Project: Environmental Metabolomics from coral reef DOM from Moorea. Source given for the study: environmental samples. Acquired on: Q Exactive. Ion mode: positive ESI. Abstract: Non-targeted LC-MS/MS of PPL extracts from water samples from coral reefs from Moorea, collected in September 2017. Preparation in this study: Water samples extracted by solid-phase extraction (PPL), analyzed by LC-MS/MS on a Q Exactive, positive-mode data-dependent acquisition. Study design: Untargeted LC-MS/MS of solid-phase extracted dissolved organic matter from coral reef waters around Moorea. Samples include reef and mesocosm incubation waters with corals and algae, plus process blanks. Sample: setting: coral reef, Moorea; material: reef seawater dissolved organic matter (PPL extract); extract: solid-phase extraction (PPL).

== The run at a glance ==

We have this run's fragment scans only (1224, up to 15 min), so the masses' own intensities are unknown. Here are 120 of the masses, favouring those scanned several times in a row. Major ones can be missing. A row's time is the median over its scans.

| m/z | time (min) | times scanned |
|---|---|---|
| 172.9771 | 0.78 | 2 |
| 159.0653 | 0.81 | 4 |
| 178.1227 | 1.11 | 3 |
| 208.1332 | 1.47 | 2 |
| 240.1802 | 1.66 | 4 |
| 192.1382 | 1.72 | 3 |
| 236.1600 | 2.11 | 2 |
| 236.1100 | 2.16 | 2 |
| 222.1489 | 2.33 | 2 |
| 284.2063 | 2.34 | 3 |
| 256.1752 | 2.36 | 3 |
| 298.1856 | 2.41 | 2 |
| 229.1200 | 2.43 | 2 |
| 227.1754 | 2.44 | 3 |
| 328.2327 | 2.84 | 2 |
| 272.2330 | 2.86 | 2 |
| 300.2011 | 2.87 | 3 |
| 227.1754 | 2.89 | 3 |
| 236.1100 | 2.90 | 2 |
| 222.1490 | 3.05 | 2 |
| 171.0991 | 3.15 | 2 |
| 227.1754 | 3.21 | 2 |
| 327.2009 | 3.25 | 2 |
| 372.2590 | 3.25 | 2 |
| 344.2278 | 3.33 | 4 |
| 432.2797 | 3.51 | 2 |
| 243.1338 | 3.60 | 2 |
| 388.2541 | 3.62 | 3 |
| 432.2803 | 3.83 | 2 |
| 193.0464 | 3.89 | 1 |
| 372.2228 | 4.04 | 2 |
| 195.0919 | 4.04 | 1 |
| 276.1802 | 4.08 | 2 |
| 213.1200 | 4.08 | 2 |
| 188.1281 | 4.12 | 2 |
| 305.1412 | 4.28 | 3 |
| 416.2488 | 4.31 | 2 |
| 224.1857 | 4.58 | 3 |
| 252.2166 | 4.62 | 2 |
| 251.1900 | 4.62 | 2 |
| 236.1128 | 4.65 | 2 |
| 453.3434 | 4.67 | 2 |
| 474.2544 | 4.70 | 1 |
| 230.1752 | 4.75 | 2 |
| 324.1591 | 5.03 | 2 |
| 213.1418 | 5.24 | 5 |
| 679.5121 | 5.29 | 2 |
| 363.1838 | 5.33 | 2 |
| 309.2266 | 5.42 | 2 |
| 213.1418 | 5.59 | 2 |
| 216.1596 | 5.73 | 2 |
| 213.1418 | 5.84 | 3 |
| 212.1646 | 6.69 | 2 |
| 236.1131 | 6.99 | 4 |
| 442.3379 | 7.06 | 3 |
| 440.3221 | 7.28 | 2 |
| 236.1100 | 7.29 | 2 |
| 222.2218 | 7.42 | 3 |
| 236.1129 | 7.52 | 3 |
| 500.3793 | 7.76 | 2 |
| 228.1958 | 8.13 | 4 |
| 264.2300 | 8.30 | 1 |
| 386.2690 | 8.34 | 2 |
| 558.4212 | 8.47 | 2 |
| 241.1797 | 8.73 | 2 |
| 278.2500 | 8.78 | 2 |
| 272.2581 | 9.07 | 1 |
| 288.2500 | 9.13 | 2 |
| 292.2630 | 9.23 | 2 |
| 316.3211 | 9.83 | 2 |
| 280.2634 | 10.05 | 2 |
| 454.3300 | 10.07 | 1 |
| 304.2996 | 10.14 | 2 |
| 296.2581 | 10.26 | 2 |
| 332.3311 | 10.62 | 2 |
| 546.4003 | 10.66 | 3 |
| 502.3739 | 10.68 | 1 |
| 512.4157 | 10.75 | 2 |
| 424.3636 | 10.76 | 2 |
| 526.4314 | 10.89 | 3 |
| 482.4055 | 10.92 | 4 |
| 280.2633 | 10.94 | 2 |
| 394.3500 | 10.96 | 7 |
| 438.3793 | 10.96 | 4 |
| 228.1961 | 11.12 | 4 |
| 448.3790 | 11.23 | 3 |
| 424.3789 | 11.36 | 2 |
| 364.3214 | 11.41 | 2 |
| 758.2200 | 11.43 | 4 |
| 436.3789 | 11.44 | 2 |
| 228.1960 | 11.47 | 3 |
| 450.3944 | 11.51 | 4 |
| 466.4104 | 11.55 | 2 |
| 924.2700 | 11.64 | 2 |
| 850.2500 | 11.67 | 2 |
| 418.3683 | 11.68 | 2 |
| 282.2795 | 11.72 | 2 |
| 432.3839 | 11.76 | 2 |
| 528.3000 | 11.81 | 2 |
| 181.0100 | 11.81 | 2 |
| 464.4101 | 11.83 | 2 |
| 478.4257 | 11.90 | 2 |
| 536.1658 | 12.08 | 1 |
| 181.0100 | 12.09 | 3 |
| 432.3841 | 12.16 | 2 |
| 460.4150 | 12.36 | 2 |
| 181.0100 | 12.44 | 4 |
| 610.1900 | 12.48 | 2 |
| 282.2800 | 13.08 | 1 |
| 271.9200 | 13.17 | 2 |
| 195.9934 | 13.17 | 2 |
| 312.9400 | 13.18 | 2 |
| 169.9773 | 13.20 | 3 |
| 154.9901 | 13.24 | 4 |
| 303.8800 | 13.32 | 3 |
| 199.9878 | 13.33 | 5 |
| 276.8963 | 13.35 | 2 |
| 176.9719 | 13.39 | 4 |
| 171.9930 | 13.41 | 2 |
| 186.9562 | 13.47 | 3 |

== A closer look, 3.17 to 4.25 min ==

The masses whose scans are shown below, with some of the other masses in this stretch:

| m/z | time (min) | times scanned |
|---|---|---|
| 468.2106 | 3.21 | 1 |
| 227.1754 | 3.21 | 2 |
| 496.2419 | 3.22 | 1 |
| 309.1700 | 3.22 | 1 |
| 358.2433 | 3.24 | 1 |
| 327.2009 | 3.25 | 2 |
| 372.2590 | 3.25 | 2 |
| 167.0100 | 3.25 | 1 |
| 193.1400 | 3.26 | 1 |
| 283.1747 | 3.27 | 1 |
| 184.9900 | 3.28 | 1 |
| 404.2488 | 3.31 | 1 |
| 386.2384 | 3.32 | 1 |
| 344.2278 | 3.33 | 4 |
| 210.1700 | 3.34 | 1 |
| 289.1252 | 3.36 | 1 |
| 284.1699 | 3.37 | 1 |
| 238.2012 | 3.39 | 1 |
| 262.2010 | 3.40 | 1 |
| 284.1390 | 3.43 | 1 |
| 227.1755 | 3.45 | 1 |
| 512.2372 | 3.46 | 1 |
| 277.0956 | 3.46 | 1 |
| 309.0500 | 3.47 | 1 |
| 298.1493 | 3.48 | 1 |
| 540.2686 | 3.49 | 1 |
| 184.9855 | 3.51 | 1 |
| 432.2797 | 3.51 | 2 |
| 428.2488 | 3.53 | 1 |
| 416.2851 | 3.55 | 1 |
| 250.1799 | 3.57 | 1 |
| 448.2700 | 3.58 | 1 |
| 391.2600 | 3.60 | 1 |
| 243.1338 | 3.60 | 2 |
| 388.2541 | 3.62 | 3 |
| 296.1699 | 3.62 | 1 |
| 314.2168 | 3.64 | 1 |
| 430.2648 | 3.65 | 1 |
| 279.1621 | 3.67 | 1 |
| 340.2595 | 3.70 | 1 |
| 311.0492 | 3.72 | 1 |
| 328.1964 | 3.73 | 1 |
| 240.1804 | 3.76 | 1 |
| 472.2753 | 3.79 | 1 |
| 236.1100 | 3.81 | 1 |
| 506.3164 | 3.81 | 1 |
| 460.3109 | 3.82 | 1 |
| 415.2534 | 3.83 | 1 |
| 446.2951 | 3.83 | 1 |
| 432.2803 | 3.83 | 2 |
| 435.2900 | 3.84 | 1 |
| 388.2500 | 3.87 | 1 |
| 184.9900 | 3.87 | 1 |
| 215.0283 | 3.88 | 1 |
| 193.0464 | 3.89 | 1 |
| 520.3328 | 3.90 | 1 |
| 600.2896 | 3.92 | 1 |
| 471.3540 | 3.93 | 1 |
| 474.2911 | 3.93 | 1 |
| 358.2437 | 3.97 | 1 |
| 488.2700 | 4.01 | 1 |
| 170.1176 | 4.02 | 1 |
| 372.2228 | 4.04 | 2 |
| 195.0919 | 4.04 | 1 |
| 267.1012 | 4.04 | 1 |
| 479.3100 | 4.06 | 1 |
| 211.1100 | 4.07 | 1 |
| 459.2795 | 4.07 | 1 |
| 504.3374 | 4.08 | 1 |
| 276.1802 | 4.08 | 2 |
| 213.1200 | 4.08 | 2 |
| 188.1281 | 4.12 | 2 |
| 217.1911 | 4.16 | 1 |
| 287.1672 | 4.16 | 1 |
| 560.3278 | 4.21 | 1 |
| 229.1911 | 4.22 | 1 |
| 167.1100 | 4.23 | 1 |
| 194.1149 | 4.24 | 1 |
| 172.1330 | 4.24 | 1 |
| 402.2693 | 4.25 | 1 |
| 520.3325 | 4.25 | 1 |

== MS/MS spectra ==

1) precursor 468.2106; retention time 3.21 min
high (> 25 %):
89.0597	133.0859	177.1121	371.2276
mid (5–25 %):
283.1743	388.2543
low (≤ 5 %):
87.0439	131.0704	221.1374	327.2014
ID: Precursor loses SO3 to 388.2543. Tentatively O=S(=O)(O)OCCOCCOCCOCCOCCOCCOCCOCCO (C16H34O12S, [M+NH4]+).
Chance of each structure for C16H34O12S [M+NH4]+:
  O=S(=O)(O)OCCOCCOCCOCCOCCOCCOCCOCCO: 66%
  none of these: 34%

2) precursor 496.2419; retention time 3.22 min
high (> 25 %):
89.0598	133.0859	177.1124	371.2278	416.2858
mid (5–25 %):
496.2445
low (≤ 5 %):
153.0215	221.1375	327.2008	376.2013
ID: Precursor loses SO3 to 416.2858. Fragments with one fitting formula: 133.0859 C6H13O3+, 89.0598 C4H9O2+.

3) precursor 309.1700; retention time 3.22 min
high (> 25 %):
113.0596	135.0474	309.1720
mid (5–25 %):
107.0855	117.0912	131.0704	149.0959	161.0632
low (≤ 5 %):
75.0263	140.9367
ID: Fragments with one fitting formula: 149.0959 C10H13O+, 131.0704 C6H11O3+, 117.0912 C6H13O2+, 113.0596 C6H9O2+, 107.0855 C8H11+.

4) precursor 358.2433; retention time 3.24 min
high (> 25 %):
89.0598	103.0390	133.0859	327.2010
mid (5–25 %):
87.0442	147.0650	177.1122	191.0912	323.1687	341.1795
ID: Precursor loses CH5N to 327.2010. Tentative composition C15H36NO8+.

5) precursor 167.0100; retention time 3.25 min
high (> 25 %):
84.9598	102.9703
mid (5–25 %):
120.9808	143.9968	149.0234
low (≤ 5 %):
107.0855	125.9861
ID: Probably not a sample metabolite as such: calcium adduct ion, CaC3H8N2O2Na+.

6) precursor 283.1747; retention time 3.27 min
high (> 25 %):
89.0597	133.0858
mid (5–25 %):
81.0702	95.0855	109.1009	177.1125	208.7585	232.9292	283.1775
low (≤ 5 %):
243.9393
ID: The ion is C12H27O7+. Class: Organooxygen compounds. May be an in-source fragment.

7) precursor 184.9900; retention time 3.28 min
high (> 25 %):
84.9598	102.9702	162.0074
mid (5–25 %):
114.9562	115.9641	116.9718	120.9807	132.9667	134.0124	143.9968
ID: Reads as inorganic or metal-containing ion.

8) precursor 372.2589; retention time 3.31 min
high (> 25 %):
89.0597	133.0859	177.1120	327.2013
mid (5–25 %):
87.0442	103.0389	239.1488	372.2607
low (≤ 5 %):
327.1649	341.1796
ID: Precursor loses C2H7N to 327.2013. C16H38NO8+; most likely C16H34O8 as [M+NH4]+. No structure assigned.

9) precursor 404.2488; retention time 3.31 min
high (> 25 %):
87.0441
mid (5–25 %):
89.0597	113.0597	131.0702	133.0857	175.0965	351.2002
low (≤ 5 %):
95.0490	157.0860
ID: Tentative composition C16H38NO10+. This ion alone may not settle the call.

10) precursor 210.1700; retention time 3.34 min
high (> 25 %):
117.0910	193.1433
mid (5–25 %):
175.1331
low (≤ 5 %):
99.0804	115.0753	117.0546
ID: C9H24NO4+; most likely C9H20O4 as [M+NH4]+. No structure assigned.
Chance of each structure for C9H20O4 [M+NH4]+:
  1-[2-(2-hydroxypropoxy)propoxy]propan-2-ol, CC(O)COCC(C)OCC(C)O: 12%
  3-[3-(3-hydroxypropoxy)propoxy]propan-1-ol, OCCCOCCCOCCCO: 8%
  none of these: 80%

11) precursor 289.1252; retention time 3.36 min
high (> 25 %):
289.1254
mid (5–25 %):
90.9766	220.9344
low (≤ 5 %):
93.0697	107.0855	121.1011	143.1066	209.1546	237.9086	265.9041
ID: The ion is C11H22NaO7+. This ion alone may not settle the call.

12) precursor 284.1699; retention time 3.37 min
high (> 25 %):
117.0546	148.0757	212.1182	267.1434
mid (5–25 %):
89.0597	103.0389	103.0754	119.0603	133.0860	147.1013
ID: The ion is C11H26NO7+.

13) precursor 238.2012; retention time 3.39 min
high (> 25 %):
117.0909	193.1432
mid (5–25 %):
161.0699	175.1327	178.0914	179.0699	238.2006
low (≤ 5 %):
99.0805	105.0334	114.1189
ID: Precursor loses C2H7N to 193.1432. Tentative composition C11H28NO4+.
Chance of each structure for C11H24O4 [M+NH4]+:
  1-[1-(1-ethoxypropan-2-yloxy)propan-2-yloxy]propan-2-ol, CCOCC(C)OCC(C)OCC(C)O: 12%
  3-[3-(3-ethoxypropoxy)propoxy]propan-1-ol, CCOCCCOCCCOCCCO: 5%
  none of these: 83%

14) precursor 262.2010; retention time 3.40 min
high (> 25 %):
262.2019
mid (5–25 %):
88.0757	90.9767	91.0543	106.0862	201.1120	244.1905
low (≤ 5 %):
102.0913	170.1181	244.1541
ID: C13H28NO4+; most likely C13H27NO4 as [M+H]+. No structure assigned.

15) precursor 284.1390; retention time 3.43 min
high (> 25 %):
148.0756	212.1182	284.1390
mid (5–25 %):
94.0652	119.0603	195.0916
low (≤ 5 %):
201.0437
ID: The ion is C16H18N3O2+.

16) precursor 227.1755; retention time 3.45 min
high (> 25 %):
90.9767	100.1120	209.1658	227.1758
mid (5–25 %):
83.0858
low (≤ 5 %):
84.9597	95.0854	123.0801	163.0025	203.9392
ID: Precursor loses H2O to 209.1658. C12H23N2O2+; most likely C12H22N2O2 as [M+H]+. No structure assigned.
Chance of each structure for C12H22N2O2 [M+H]+:
  1,8-diazacyclotetradecane-2,7-dione, O=C1CCCCC(=O)NCCCCCCN1: 43%
  none of these: 57%

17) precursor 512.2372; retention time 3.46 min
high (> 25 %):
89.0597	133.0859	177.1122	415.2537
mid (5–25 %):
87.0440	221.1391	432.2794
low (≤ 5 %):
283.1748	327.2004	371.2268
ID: Precursor loses SO3 to 432.2794. Likely O=S(=O)(O)OCCOCCOCCOCCOCCOCCOCCOCCOCCO (C18H38O13S, [M+NH4]+).
Chance of each structure for C18H38O13S [M+NH4]+:
  O=S(=O)(O)OCCOCCOCCOCCOCCOCCOCCOCCOCCO: 72%
  none of these: 28%

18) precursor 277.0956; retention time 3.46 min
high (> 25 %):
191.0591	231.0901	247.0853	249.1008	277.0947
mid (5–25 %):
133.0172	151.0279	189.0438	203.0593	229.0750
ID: Probably not a sample metabolite as such: calcium adduct ion, CaC10H21O6+.

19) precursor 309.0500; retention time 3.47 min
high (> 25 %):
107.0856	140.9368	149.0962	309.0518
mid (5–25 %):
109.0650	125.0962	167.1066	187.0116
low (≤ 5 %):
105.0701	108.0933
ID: Fragments with one fitting formula: 107.0856 C8H11+.

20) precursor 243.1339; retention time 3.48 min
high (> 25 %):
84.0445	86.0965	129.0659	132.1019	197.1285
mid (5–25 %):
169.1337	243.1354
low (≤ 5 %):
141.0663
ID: C11H19N2O4+; most likely C11H18N2O4 as [M+H]+. No structure assigned.
Chance of each structure for C11H18N2O4 [M+H]+:
  3-(5-butan-2-yl-3,6-dioxopiperazin-2-yl)propanoic acid, CCC(C)C1NC(=O)C(CCC(=O)O)NC1=O: 7%
  PyroglutamylIsoleucine, CCC(C)C(NC(=O)C1CCC(=O)N1)C(=O)O: 6%
  Pyroglutamylleucine, CC(C)CC(NC(=O)C1CCC(=O)N1)C(=O)O: 5%
  none of these: 82%

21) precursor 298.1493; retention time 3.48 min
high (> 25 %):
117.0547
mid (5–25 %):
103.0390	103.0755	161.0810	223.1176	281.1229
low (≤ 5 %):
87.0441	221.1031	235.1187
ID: The ion is C11H24NO8+.

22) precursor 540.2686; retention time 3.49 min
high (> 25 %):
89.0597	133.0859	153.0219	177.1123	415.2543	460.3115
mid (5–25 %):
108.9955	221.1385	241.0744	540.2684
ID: Precursor loses SO3 to 460.3115. Fragments with one fitting formula: 133.0859 C6H13O3+, 89.0597 C4H9O2+.

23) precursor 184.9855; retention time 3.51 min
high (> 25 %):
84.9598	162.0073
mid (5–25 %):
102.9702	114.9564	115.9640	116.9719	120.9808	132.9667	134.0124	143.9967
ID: Reads as inorganic or metal-containing ion.

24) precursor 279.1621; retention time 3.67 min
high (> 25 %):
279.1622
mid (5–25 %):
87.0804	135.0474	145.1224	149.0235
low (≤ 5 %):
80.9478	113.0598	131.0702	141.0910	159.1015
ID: Fragments with one fitting formula: 159.1015 C8H15O3+, 145.1224 C8H17O2+, 131.0702 C6H11O3+, 87.0804 C5H11O+. Candidate ion formulas, none certain: C13H27O4S+ 0.77. Top candidate: [M+H]+ of C13H26O4S.

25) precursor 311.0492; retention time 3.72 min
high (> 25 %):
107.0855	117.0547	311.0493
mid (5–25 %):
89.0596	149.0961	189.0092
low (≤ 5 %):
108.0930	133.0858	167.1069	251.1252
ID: Fragments with one fitting formula: 117.0547 C5H9O3+, 107.0855 C8H11+, 89.0596 C4H9O2+. Candidate ion formulas, none certain: C11H16N2NaO3S2+ 0.18.

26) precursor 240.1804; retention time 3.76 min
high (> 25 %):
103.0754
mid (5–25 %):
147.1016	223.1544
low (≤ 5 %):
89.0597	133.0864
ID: Tetraglyme, COCCOCCOCCOCCOC; C10H22O5, [M+NH4]+. No standard was run.
Chance of each structure for C10H22O5 [M+NH4]+:
  Tetraglyme, COCCOCCOCCOCCOC: 97%
  none of these: 3%

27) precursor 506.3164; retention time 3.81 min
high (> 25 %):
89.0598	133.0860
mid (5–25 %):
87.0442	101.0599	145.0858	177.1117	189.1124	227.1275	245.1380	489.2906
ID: C21H48NO12+; most likely C21H44O12 as [M+NH4]+. No structure assigned.
Chance of each structure for C21H44O12 [M+NH4]+:
  OCCOCCOCCOCCOCCOCC(O)COCCOCCOCCOCCO (in silico): 6%
  OCCOCCOCCOCCOCCOCCOCC(O)COCCOCCOCCO (in silico): 6%
  none of these: 88%

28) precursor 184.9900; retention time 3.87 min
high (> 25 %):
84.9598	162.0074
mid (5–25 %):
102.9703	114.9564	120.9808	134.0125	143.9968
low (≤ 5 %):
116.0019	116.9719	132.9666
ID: Reads as inorganic or metal-containing ion.

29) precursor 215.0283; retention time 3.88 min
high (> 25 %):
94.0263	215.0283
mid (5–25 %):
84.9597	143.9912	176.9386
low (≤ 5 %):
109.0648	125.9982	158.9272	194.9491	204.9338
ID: Tentatively (3-amino-3-oxopropyl) N,N-dimethylcarbamodithioate, CN(C)C(=S)SCCC(N)=O (C6H12N2OS2, [M+Na]+). This ion alone may not settle the call.

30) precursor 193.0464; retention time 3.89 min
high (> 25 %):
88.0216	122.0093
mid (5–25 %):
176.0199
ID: Comes out with scan 29, and together they fit one molecule, C6H12N2OS2, as [M+Na]+ there and [M+H]+ here. Precursor loses NH3 to 176.0199. Likely (3-amino-3-oxopropyl) N,N-dimethylcarbamodithioate, CN(C)C(=S)SCCC(N)=O (C6H12N2OS2, [M+H]+).
Chance of each structure for C6H12N2OS2 [M+H]+:
  (3-amino-3-oxopropyl) N,N-dimethylcarbamodithioate, CN(C)C(=S)SCCC(N)=O: 72%
  none of these: 28%

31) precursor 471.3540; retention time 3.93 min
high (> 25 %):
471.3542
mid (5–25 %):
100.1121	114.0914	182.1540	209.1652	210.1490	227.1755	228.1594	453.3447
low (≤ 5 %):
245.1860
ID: C24H47N4O5+; most likely C24H46N4O5 as [M+H]+. No structure assigned.

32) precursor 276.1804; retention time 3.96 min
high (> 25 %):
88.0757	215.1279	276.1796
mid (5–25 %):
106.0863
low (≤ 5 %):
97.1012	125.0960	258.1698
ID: C13H26NO5+; most likely C13H25NO5 as [M+H]+. No structure assigned.
Chance of each structure for C13H25NO5 [M+H]+:
  O=C(O)CCCCCCCC(=O)OCCNCCO (in silico): 20%
  none of these: 80%

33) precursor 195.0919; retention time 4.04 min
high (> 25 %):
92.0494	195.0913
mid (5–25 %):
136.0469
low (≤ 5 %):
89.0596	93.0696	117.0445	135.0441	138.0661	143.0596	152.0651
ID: The ion is C13H11N2+.

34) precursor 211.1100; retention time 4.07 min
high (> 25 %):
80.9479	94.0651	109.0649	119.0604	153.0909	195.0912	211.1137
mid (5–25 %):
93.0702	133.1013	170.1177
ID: Fragments with one fitting formula: 133.1013 C10H13+, 109.0649 C7H9O+, 93.0702 C7H9+.

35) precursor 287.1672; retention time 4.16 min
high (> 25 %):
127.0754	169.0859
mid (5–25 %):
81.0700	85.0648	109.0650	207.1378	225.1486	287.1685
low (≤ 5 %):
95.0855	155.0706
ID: Fragments with one fitting formula: 127.0754 C7H11O2+, 109.0650 C7H9O+, 85.0648 C5H9O+, 81.0700 C6H9+. Candidate ion formulas, none certain: C15H27O3S+ 0.75.

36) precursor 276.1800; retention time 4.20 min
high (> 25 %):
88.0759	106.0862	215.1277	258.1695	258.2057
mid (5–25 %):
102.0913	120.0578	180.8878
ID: C13H26NO5+; most likely C13H25NO5 as [M+H]+. No structure assigned.
Chance of each structure for C13H25NO5 [M+H]+:
  O=C(O)CCCCCCCC(=O)OCCNCCO (in silico): 19%
  O=C(O)CCCCCCCC(=O)N(CCO)CCO (in silico): 5%
  none of these: 76%

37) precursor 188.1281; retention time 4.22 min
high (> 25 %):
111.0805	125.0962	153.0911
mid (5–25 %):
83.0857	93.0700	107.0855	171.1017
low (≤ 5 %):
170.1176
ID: The ion is C9H18NO3+. Class: Lactones.

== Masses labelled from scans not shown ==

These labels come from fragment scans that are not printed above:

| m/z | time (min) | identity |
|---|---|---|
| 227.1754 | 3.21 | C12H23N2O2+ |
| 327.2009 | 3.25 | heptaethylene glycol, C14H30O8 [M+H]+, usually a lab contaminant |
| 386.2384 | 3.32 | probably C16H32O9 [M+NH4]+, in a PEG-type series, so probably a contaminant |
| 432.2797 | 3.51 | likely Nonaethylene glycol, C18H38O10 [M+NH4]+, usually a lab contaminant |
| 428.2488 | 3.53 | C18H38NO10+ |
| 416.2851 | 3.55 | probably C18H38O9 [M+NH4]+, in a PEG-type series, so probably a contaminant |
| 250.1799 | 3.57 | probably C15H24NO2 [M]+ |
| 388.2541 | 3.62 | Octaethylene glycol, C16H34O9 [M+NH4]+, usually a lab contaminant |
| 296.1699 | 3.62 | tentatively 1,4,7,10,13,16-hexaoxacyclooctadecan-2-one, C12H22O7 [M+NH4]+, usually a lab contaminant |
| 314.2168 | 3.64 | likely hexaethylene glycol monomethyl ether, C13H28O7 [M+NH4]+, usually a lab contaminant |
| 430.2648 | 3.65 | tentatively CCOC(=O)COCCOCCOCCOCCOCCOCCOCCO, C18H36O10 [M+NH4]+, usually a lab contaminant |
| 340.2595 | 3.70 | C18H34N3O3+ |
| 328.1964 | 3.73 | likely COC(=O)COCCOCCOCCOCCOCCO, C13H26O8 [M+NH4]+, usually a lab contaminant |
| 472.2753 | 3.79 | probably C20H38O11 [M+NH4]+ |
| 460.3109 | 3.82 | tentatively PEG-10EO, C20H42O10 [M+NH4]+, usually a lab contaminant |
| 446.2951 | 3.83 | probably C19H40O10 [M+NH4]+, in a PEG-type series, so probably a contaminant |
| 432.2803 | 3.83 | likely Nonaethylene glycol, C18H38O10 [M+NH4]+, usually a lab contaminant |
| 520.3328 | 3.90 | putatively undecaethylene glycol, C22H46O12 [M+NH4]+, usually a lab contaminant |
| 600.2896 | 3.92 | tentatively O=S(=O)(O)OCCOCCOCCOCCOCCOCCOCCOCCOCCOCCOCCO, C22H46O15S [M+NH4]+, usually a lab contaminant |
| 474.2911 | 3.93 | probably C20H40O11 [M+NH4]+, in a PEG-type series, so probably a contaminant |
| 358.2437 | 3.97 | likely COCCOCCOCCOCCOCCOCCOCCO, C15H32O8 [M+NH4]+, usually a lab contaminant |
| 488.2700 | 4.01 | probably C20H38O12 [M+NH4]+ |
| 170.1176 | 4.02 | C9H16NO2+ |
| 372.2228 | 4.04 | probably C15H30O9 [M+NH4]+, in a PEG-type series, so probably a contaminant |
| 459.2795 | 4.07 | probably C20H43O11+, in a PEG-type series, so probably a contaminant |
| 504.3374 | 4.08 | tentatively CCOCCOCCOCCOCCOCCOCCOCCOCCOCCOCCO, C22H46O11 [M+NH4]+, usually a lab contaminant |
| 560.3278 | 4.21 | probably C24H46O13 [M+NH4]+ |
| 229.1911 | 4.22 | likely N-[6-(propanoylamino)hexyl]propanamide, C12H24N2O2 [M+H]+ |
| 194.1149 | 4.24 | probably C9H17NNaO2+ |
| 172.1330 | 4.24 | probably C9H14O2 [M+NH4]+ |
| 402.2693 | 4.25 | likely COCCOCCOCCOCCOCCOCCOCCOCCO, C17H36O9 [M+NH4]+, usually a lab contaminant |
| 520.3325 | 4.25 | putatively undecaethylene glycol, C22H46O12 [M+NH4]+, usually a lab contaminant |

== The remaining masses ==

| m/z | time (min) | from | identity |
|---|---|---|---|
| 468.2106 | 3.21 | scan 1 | tentatively O=S(=O)(O)OCCOCCOCCOCCOCCOCCOCCOCCO, C16H34O12S [M+NH4]+, usually a lab contaminant |
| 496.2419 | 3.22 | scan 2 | no label |
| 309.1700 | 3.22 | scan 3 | no label |
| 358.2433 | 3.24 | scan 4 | tentatively C15H36NO8+, in a PEG-type series, so probably a contaminant |
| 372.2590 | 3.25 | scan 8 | probably C16H34O8 [M+NH4]+, in a PEG-type series, so probably a contaminant |
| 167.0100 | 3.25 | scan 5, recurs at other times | probably a calcium adduct ion (perhaps background, or a peak's tail) |
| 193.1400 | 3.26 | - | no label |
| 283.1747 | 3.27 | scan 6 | C12H27O7+, in a PEG-type series, so probably a contaminant |
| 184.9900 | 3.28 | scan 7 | probably an inorganic or metal-containing ion |
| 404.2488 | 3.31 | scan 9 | tentatively C16H38NO10+ |
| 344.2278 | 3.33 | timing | probably [M+NH4]+ of the molecule that gives 327.2009 (heptaethylene glycol), usually a lab contaminant |
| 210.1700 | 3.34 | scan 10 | probably C9H20O4 [M+NH4]+ |
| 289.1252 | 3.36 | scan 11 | probably C11H22NaO7+ |
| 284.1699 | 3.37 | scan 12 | C11H26NO7+, in a PEG-type series, so probably a contaminant |
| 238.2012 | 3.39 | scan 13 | tentatively C11H28NO4+ |
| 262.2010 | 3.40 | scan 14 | probably C13H27NO4 [M+H]+ |
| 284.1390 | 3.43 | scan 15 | C16H18N3O2+ |
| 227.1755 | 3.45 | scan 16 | probably C12H22N2O2 [M+H]+ |
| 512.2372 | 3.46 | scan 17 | likely O=S(=O)(O)OCCOCCOCCOCCOCCOCCOCCOCCOCCO, C18H38O13S [M+NH4]+, usually a lab contaminant |
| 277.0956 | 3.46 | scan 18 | probably a calcium adduct ion |
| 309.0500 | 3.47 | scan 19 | no label |
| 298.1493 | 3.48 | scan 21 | C11H24NO8+ |
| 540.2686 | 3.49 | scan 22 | no label |
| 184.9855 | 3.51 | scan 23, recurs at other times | probably an inorganic or metal-containing ion (perhaps background, or a peak's tail) |
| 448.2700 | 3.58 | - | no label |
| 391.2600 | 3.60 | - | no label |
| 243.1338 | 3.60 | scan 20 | probably C11H18N2O4 [M+H]+ |
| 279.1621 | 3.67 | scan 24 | no label |
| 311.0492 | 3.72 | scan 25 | no label |
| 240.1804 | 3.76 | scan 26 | Tetraglyme, C10H22O5 [M+NH4]+, usually a lab contaminant |
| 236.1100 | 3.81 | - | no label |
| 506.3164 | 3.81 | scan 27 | probably C21H44O12 [M+NH4]+ |
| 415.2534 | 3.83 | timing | probably [M+H]+ of the molecule that gives 432.2803 (likely Nonaethylene glycol), usually a lab contaminant |
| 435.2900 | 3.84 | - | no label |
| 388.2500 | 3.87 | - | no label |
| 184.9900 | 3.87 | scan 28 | probably an inorganic or metal-containing ion |
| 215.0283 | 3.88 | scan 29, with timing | probably [M+Na]+ of the molecule that gives 193.0464 (C6H12N2OS2), usually a lab contaminant |
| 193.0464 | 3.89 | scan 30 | likely (3-amino-3-oxopropyl) N,N-dimethylcarbamodithioate, C6H12N2OS2 [M+H]+, usually a lab contaminant |
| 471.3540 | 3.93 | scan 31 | probably C24H46N4O5 [M+H]+ |
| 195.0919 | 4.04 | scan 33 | C13H11N2+ |
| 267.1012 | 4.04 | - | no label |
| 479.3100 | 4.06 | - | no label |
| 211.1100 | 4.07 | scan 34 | no label |
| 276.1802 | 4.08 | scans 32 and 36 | probably C13H25NO5 [M+H]+ |
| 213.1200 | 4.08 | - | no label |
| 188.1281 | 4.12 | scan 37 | C9H18NO3+ |
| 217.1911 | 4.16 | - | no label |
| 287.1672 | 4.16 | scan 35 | no label |
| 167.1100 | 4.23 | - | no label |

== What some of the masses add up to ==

- At 3.25 min, 2 masses probably come from one molecule, heptaethylene glycol (C14H30O8), usually a lab contaminant: 327.2009 [M+H]+ and 344.2278 [M+NH4]+.
- At 3.83 min, 2 masses probably come from one molecule, likely Nonaethylene glycol (C18H38O10), usually a lab contaminant: 432.2803 [M+NH4]+ and 415.2534 [M+H]+.
- At 3.89 min, 2 masses probably come from one molecule, likely (3-amino-3-oxopropyl) N,N-dimethylcarbamodithioate (C6H12N2OS2), usually a lab contaminant: 193.0464 [M+H]+ and 215.0283 [M+Na]+.